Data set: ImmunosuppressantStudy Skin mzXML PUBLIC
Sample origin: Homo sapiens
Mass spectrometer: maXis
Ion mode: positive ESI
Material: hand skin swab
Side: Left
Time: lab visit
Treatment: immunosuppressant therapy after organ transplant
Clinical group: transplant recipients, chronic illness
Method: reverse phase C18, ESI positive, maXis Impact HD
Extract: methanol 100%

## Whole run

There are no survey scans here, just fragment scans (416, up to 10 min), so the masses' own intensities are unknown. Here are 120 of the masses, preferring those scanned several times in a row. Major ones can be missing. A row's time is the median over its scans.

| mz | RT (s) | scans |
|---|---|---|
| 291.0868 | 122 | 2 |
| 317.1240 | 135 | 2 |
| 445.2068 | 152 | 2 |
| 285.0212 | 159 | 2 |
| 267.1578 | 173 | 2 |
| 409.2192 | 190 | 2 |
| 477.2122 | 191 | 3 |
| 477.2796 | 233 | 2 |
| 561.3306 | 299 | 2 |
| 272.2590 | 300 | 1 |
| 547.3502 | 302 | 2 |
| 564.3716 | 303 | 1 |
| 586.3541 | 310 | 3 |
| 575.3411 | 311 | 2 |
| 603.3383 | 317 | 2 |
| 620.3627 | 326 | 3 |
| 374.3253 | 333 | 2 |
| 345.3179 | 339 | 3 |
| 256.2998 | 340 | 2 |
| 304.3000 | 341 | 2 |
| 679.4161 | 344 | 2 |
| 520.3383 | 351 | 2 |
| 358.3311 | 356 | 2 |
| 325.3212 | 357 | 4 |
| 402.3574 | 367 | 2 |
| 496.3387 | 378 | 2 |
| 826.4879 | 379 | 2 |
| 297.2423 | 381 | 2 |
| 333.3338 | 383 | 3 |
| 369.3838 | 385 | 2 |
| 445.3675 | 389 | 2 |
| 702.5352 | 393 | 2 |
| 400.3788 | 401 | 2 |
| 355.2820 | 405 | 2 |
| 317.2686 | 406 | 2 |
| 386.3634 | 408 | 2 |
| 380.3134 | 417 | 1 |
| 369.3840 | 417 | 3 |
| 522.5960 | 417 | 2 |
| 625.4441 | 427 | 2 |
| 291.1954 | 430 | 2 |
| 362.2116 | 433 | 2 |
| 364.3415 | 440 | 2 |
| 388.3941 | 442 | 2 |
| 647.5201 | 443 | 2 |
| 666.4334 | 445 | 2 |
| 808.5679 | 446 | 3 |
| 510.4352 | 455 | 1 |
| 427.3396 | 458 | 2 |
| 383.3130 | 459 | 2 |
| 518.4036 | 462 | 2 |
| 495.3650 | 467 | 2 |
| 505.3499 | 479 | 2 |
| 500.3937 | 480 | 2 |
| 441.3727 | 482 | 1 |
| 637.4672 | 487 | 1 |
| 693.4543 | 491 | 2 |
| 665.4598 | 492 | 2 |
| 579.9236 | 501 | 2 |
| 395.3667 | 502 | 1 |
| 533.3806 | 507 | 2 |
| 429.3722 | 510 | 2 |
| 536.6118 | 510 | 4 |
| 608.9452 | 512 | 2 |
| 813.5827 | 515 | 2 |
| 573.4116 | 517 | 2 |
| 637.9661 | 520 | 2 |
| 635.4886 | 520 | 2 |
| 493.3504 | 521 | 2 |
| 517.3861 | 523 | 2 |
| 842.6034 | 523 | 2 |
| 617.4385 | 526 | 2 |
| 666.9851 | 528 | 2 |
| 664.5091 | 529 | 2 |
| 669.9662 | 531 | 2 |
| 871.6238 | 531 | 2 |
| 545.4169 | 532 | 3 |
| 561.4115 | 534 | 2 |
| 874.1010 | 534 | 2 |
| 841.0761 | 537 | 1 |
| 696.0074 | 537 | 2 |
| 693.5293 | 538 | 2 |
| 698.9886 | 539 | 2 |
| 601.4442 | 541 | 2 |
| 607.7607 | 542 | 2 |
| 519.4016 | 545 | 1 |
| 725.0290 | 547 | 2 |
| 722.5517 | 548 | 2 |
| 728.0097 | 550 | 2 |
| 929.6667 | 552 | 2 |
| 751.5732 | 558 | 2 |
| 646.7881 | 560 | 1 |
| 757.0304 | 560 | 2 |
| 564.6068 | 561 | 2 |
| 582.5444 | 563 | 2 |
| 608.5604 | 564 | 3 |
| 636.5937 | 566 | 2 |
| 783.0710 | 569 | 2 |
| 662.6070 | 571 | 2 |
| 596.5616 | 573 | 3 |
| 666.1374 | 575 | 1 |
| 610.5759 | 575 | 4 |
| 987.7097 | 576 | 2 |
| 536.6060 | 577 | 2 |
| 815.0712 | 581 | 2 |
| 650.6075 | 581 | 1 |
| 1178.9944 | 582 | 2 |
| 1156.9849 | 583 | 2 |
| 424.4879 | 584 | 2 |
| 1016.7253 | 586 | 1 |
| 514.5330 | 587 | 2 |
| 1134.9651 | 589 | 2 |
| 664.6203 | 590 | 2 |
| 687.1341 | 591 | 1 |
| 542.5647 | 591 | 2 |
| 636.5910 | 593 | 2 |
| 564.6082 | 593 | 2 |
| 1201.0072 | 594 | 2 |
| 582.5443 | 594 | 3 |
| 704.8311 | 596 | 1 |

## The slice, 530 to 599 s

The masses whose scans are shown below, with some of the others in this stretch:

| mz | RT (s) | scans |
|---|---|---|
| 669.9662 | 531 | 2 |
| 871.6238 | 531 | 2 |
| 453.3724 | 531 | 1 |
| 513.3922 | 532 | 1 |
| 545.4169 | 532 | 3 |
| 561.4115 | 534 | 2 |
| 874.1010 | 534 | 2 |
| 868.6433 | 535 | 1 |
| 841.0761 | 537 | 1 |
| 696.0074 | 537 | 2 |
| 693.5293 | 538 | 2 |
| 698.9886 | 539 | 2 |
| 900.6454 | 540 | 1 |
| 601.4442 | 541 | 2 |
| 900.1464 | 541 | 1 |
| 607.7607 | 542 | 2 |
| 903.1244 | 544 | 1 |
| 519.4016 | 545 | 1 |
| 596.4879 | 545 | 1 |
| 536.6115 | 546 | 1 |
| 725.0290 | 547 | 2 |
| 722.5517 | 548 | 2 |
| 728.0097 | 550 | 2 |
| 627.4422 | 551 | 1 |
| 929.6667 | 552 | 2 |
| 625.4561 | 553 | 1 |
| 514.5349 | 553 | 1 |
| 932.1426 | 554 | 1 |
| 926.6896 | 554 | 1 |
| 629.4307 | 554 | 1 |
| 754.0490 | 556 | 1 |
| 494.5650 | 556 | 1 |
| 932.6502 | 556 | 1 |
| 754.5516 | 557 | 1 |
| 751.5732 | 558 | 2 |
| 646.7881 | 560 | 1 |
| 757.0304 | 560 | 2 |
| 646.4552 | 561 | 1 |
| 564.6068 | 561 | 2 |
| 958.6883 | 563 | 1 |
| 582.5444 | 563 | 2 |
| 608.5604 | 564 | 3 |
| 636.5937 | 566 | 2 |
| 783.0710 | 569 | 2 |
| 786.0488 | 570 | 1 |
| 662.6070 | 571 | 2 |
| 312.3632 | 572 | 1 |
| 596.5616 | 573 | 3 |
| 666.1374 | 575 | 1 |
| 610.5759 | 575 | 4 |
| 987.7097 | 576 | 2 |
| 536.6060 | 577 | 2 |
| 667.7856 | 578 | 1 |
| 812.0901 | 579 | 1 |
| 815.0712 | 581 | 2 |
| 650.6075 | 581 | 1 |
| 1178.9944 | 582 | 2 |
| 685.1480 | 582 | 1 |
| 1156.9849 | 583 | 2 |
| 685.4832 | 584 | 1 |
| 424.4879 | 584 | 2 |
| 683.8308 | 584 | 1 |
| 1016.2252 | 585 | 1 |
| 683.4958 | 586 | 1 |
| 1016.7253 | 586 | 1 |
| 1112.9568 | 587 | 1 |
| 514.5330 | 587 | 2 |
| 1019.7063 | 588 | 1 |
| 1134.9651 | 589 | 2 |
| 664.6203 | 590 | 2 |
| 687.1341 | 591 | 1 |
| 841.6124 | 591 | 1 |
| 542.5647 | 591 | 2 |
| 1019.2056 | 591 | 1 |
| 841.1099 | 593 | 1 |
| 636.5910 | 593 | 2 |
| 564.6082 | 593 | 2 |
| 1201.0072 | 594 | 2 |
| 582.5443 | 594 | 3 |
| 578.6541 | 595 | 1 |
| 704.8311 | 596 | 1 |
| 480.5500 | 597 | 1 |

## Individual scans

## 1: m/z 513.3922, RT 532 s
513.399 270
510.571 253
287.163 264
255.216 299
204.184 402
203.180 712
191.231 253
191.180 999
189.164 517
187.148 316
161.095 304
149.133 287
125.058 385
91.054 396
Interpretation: Tentative composition C33H53O4+. Some main peaks are unassigned, so the spectrum may be mixed.

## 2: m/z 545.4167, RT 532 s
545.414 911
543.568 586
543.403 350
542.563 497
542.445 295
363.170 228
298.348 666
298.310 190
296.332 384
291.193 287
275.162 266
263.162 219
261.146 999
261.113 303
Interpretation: Tentative composition C32H58NaO5+. This scan alone may not settle the call. Some main peaks are unassigned, so the spectrum may be mixed.

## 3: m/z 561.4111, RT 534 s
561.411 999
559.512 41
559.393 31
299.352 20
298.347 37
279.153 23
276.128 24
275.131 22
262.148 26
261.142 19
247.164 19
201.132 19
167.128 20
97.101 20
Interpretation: Tentative composition C32H58NaO6+. Another ion of the same compound would help confirm this.

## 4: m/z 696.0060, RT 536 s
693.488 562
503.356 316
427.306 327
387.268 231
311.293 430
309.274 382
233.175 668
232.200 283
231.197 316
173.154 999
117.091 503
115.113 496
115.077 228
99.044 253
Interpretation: By mass alone: 173.154 C10H21O2+, 115.113 C7H15O+.

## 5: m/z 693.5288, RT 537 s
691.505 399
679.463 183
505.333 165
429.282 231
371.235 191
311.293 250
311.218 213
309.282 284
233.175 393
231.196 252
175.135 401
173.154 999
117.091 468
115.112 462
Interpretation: By mass alone: 117.091 C6H13O2+, 115.112 C7H15O+.

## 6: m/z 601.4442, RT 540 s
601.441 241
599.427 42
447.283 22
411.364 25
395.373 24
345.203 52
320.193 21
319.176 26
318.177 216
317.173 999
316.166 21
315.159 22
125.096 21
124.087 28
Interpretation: Tentative composition C37H61O6+. This scan alone may not settle the call.

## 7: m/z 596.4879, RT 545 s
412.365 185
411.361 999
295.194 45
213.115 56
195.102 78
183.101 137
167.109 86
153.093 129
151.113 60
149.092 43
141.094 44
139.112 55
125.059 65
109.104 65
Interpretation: The ion is C35H66NO6+. This scan alone may not settle the call. Some main peaks are unassigned, so the spectrum may be mixed.

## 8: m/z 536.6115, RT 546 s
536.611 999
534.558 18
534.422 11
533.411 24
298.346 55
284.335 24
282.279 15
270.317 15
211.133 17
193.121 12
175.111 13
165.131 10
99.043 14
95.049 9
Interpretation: Tentative composition C37H78N+.

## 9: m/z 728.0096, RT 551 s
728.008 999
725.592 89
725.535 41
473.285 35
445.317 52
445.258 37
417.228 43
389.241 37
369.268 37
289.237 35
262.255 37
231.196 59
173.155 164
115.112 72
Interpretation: By mass alone: 173.155 C10H21O2+, 115.112 C7H15O+.

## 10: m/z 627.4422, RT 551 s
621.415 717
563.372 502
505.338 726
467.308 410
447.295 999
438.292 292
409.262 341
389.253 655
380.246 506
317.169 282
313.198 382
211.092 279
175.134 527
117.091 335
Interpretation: By mass alone: 117.091 C6H13O2+.

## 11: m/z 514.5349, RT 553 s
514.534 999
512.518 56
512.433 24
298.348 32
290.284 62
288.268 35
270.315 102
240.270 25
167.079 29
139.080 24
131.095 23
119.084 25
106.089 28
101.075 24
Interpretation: Tentative composition C36H68N+.

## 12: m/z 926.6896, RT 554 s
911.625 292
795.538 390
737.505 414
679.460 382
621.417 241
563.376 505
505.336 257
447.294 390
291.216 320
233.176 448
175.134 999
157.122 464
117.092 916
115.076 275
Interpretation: By mass alone: 117.092 C6H13O2+, 115.076 C6H11O2+.

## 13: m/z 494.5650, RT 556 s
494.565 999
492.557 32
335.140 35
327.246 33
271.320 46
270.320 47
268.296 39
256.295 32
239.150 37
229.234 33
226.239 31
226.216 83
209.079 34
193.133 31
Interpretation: Tentative composition C34H72N+. This scan alone may not settle the call.

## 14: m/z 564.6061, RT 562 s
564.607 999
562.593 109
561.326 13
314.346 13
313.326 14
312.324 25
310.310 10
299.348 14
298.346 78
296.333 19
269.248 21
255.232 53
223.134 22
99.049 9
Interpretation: Tentative composition C38H78NO+.

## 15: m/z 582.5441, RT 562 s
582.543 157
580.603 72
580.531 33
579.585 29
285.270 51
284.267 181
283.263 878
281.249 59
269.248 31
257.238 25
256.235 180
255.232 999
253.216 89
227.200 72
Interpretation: Tentative composition C36H72NO4+. Likely class: Fatty Acyls.
Peak formulas, by exact mass: 227.200 = C14H27O2+; 253.216 = C16H29O2+; 255.232 = C16H31O2+; 281.249 = C18H33O2+; 283.263 = C18H35O2+; 582.543 = C36H72NO4+ precursor

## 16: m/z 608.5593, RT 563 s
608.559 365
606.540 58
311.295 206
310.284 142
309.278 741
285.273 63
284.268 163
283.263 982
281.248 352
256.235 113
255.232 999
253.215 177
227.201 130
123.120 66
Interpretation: Tentative composition C38H74NO4+.
Candidates for C38H74NO4 [M]+, with the chance of each: CCCCCCCCC=CCCCCCCCC(=O)OCC[N+](C)(C)CCOC(=O)CCCCCCCCCCCCC (in silico) 20%; not listed 80%
Peak formulas, by exact mass: 227.201 = C14H27O2+; 253.215 = C16H29O2+; 255.232 = C16H31O2+; 281.248 = C18H33O2+; 283.263 = C18H35O2+; 309.278 = C20H37O2+; 311.295 = C20H39O2+; 608.559 = C38H74NO4+ precursor

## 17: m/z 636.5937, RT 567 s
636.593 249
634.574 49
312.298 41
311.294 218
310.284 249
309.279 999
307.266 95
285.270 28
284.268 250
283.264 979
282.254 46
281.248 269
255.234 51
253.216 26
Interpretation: Ion C40H78NO4+, likely [M]+ of C40H78NO4; structure open. Likely class: Fatty Acyls.
Candidates for C40H78NO4 [M]+, with the chance of each: CCCCCCCCC=CCCCCCCCC(=O)OCC[N+](C)(C)CCOC(=O)CCCCCCCCCCCCCCC (in silico) 21%; not listed 79%
Peak formulas, by exact mass: 281.248 = C18H33O2+; 283.264 = C18H35O2+; 309.279 = C20H37O2+; 311.294 = C20H39O2+; 636.593 = C40H78NO4+ precursor

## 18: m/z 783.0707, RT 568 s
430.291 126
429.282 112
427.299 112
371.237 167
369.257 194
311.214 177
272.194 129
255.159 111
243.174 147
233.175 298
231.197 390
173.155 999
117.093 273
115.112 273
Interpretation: By mass alone: 115.112 C7H15O+.

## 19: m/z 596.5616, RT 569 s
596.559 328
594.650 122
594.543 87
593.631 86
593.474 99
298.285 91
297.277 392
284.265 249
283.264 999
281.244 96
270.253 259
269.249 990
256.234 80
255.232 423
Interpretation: The ion is C37H74NO4+.
Peak formulas, by exact mass: 255.232 = C16H31O2+; 269.249 = C17H33O2+; 283.264 = C18H35O2+; 297.277 = C19H37O2+; 596.559 = C37H74NO4+ precursor

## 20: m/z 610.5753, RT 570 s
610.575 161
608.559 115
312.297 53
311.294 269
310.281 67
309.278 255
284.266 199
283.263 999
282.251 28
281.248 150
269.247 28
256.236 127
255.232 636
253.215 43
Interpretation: Tentative composition C38H76NO4+.
Candidates for C38H76NO4 [M]+, with the chance of each: bis(2-hexadecanoyloxyethyl)-dimethylazanium, CCCCCCCCCCCCCCCC(=O)OCC[N+](C)(C)CCOC(=O)CCCCCCCCCCCCCCC 32%; not listed 68%
Peak formulas, by exact mass: 255.232 = C16H31O2+; 281.248 = C18H33O2+; 283.263 = C18H35O2+; 309.278 = C20H37O2+; 311.294 = C20H39O2+; 610.575 = C38H76NO4+ precursor

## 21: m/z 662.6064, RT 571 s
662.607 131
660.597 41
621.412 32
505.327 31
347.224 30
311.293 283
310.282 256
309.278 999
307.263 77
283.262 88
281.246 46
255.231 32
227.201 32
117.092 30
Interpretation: Tentatively dimethyl-bis[2-[(Z)-octadec-9-enoyl]oxyethyl]azanium, CCCCCCCCC=CCCCCCCCC(=O)OCC[N+](C)(C)CCOC(=O)CCCCCCCC=CCCCCCCCC or a related isomer (C42H80NO4, [M]+).
Peak formulas, by exact mass: 281.246 = C18H33O2+; 283.262 = C18H35O2+; 307.263 = C20H35O2+; 309.278 = C20H37O2+; 311.293 = C20H39O2+; 662.607 = C42H80NO4+ precursor

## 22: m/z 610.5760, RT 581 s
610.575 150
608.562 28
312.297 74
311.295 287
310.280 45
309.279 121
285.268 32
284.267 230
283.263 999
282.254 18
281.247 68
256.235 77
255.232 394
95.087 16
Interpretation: Tentative composition C38H76NO4+.
Candidates for C38H76NO4 [M]+, with the chance of each: bis(2-hexadecanoyloxyethyl)-dimethylazanium, CCCCCCCCCCCCCCCC(=O)OCC[N+](C)(C)CCOC(=O)CCCCCCCCCCCCCCC 32%; not listed 68%
Peak formulas, by exact mass: 255.232 = C16H31O2+; 281.247 = C18H33O2+; 283.263 = C18H35O2+; 309.279 = C20H37O2+; 311.295 = C20H39O2+; 610.575 = C38H76NO4+ precursor

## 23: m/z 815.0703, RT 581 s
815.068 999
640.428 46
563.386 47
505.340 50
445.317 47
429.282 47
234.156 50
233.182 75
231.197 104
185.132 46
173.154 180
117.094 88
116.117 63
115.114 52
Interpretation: By mass alone: 173.154 C10H21O2+, 116.117 C5H14N3+.

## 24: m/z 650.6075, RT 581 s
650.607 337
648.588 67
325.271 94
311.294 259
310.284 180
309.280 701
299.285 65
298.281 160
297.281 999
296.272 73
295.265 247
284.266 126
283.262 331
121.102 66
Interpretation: Formula candidates: C41H80NO4+ 0.79. Under C41H80NO4+: fragment formulas: 311.294 C20H39O2+, 309.280 C20H37O2+, 297.281 C19H37O2+, 295.265 C19H35O2+, 283.262 C18H35O2+, 121.102 C9H13+.

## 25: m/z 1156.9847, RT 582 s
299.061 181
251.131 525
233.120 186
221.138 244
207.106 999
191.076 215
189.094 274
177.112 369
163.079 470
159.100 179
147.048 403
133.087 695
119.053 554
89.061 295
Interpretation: By mass alone: 133.087 C6H13O3+, 89.061 C4H9O2+. Commonly read as 133.087 (polyethylene glycol unit), 89.061 (polyethylene glycol unit), though other structures fit.

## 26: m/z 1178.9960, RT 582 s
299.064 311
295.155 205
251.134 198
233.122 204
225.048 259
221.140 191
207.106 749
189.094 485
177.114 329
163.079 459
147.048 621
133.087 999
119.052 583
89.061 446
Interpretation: By mass alone: 133.087 C6H13O3+. Commonly read as 133.087 (polyethylene glycol unit), though other structures fit.

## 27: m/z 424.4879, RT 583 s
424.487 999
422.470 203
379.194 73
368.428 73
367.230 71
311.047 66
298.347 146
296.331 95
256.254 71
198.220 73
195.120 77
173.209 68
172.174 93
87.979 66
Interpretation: The ion is C29H62N+.

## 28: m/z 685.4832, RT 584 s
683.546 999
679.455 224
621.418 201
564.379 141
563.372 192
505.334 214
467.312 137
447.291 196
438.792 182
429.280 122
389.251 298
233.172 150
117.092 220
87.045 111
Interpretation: By mass alone: 87.045 C4H7O2+.

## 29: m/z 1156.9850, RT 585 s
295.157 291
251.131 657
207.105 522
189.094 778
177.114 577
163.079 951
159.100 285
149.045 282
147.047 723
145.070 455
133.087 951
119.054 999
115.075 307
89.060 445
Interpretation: By mass alone: 133.087 C6H13O3+, 89.060 C4H9O2+. Commonly read as 133.087 (polyethylene glycol unit), 89.060 (polyethylene glycol unit), though other structures fit.

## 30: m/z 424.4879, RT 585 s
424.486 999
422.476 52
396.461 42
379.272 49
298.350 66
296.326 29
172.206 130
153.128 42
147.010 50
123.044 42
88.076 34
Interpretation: Tentative composition C29H62N+. This scan alone may not settle the call.

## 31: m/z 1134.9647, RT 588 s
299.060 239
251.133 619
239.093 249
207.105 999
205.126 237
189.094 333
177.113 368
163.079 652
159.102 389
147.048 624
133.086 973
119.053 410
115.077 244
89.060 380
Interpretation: By mass alone: 159.102 C8H15O3+, 133.086 C6H13O3+, 89.060 C4H9O2+. Commonly read as 133.086 (polyethylene glycol unit), 89.060 (polyethylene glycol unit), though other structures fit.

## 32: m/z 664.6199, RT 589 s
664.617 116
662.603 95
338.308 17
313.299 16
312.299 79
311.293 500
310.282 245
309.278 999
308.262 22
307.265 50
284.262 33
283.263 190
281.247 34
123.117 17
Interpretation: Tentative composition C42H82NO4+. This scan alone may not settle the call.
Candidates for C42H82NO4 [M]+, with the chance of each: CCCCCCCCC=CCCCCCCCC(=O)OCC[N+](C)(C)CCOC(=O)CCCCCCCCCCCCCCCCC (in silico) 10%; not listed 90%
Peak formulas, by exact mass: 283.263 = C18H35O2+; 307.265 = C20H35O2+; 309.278 = C20H37O2+; 311.293 = C20H39O2+; 664.617 = C42H82NO4+ precursor

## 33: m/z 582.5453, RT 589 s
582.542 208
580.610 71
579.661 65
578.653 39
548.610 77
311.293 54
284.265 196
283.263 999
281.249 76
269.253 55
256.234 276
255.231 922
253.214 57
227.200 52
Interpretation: Tentative composition C36H72NO4+. Another ion of the same compound would help confirm this.
Peak formulas, by exact mass: 227.200 = C14H27O2+; 255.231 = C16H31O2+; 281.249 = C18H33O2+; 283.263 = C18H35O2+; 311.293 = C20H39O2+; 582.542 = C36H72NO4+ precursor

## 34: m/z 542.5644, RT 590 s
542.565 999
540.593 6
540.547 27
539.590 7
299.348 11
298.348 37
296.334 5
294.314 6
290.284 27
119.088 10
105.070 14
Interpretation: Ion C38H72N+, likely [M]+ of C38H72N; structure open. Likely class: Benzene and substituted derivatives.
Candidates for C38H72N [M]+, with the chance of each: CCCCCCCCCCCCCCCCCC[N+](C)(C)CCCCCCCCCCCCc1ccccc1 (in silico) 17%; not listed 83%
Peak formulas, by exact mass: 105.070 = C8H9+; 290.284 = C20H36N+; 294.314 = C20H40N+; 298.348 = C20H44N+; 542.565 = C38H72N+ precursor

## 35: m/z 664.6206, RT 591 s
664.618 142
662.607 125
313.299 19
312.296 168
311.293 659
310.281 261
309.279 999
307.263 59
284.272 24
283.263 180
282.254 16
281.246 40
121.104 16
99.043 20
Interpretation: Tentative composition C42H82NO4+. This scan alone may not settle the call.
Candidates for C42H82NO4 [M]+, with the chance of each: CCCCCCCCC=CCCCCCCCC(=O)OCC[N+](C)(C)CCOC(=O)CCCCCCCCCCCCCCCCC (in silico) 10%; not listed 90%
Peak formulas, by exact mass: 283.263 = C18H35O2+; 307.263 = C20H35O2+; 309.279 = C20H37O2+; 311.293 = C20H39O2+; 664.618 = C42H82NO4+ precursor

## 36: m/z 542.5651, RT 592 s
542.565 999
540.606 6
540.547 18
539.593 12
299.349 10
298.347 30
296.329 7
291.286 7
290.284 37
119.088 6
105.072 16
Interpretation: Ion C38H72N+, likely [M]+ of C38H72N; structure open.

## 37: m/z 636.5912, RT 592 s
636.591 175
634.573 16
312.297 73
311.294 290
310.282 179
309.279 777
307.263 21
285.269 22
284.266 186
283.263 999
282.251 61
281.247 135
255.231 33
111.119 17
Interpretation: Ion C40H78NO4+, likely [M]+ of C40H78NO4; structure open. Likely class: Fatty Acyls.
Candidates for C40H78NO4 [M]+, with the chance of each: CCCCCCCCC=CCCCCCCCC(=O)OCC[N+](C)(C)CCOC(=O)CCCCCCCCCCCCCCC (in silico) 21%; not listed 79%
Peak formulas, by exact mass: 281.247 = C18H33O2+; 283.263 = C18H35O2+; 309.279 = C20H37O2+; 311.294 = C20H39O2+; 636.591 = C40H78NO4+ precursor

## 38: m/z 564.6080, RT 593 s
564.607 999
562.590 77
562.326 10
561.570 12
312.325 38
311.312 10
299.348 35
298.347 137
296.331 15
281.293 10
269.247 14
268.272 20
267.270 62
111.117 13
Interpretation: The ion is C38H78NO+.
Peak formulas, by exact mass: 111.117 = C8H15+; 267.270 = C18H35O+; 296.331 = C20H42N+; 298.347 = C20H44N+; 312.325 = C20H42NO+; 564.607 = C38H78NO+ precursor

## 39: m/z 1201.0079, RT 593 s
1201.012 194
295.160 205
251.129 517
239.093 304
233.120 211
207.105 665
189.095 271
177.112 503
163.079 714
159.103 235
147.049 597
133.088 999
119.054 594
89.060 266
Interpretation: By mass alone: 89.060 C4H9O2+. Commonly read as 89.060 (polyethylene glycol unit), though other structures fit.

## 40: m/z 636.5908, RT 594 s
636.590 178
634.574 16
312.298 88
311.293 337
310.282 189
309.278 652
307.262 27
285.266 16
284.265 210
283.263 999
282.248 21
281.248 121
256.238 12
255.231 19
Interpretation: Ion C40H78NO4+, likely [M]+ of C40H78NO4; structure open. Likely class: Fatty Acyls.
Candidates for C40H78NO4 [M]+, with the chance of each: CCCCCCCCC=CCCCCCCCC(=O)OCC[N+](C)(C)CCOC(=O)CCCCCCCCCCCCCCC (in silico) 21%; not listed 79%
Peak formulas, by exact mass: 281.248 = C18H33O2+; 283.263 = C18H35O2+; 309.278 = C20H37O2+; 311.293 = C20H39O2+; 636.590 = C40H78NO4+ precursor

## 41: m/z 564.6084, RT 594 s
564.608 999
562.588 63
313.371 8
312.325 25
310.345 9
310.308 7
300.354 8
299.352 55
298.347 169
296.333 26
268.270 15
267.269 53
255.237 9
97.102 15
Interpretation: Tentative composition C38H78NO+. This scan alone may not settle the call.
Peak formulas, by exact mass: 97.102 = C7H13+; 267.269 = C18H35O+; 296.333 = C20H42N+; 298.347 = C20H44N+; 310.345 = C21H44N+; 312.325 = C20H42NO+; 564.608 = C38H78NO+ precursor

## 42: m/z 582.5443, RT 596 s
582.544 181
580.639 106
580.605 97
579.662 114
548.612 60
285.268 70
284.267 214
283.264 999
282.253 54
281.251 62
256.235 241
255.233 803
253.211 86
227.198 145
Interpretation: Formula candidates: C36H72NO4+ 0.37.

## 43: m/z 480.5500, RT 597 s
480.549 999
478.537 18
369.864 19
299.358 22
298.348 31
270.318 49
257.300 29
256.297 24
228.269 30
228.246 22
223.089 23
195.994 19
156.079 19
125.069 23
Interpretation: The ion is C33H70N+.

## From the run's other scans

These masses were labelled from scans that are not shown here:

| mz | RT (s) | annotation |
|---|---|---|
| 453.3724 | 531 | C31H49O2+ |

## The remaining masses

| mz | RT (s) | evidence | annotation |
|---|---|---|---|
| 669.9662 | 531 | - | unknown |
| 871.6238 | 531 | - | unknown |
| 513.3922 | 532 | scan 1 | tentatively C33H53O4+ (the spectrum may be mixed) |
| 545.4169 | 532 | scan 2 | tentatively C32H58NaO5+ (the spectrum may be mixed) |
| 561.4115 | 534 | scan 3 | tentatively C32H58NaO6+ |
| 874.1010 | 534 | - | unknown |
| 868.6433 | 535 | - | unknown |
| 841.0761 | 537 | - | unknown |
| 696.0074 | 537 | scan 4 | unknown |
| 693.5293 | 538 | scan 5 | unknown |
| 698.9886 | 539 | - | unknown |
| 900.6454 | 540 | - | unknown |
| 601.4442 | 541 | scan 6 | tentatively C37H61O6+ |
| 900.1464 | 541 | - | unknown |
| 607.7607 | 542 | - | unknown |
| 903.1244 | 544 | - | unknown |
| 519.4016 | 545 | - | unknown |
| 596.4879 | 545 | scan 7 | probably C35H66NO6+ (the spectrum may be mixed) |
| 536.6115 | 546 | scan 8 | tentatively C37H78N+ |
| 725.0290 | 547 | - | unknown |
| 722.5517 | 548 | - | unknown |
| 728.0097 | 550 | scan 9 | unknown |
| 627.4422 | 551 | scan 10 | unknown |
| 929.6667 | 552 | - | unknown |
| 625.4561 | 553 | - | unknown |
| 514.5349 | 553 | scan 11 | tentatively C36H68N+ |
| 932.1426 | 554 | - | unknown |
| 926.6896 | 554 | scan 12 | unknown |
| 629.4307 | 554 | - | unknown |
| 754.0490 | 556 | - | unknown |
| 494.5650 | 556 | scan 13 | tentatively C34H72N+ |
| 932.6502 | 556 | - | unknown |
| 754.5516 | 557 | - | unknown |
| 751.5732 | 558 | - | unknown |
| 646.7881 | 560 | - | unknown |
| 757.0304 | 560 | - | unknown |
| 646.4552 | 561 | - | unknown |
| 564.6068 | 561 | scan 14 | tentatively C38H78NO+ |
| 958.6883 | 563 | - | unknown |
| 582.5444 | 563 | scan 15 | tentatively C36H72NO4+ |
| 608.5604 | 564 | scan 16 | tentatively C38H74NO4+ |
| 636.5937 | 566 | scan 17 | probably C40H78NO4 [M]+ |
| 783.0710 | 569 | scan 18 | unknown |
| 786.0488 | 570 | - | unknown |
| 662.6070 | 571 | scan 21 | tentatively dimethyl-bis[2-[(Z)-octadec-9-enoyl]oxyethyl]azanium or an isomer, C42H80NO4 [M]+, usually a lab contaminant |
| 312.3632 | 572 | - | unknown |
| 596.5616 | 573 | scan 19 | C37H74NO4+ |
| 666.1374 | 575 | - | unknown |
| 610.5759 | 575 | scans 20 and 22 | tentatively C38H76NO4+ |
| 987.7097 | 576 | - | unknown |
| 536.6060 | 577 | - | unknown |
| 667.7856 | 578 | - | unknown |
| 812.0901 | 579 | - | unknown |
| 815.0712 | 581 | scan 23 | unknown |
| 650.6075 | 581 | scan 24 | unknown |
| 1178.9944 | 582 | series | likely an ethoxylated polymer, in a series with steps of C2H4O |
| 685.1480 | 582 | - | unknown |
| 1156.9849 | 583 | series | likely an ethoxylated polymer, in a series with steps of C2H4O |
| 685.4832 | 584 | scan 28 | unknown |
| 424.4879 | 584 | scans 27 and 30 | probably C29H62N+ |
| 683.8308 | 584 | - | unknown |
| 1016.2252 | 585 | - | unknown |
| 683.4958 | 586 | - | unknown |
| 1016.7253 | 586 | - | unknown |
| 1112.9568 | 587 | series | likely an ethoxylated polymer, in a series with steps of C2H4O |
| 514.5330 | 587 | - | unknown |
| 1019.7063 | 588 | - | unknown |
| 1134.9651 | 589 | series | likely an ethoxylated polymer, in a series with steps of C2H4O |
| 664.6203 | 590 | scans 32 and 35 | tentatively C42H82NO4+ |
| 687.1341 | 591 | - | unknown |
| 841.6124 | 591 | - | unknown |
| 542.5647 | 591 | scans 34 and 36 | probably C38H72N [M]+ |
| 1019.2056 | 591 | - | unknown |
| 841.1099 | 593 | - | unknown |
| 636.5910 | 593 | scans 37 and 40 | probably C40H78NO4 [M]+ |
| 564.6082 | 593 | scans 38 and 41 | C38H78NO+ |
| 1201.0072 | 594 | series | likely an ethoxylated polymer, in a series with steps of C2H4O |
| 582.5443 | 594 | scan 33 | tentatively C36H72NO4+ |
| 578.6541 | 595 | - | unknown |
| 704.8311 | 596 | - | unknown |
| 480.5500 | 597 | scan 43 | probably C33H70N+ |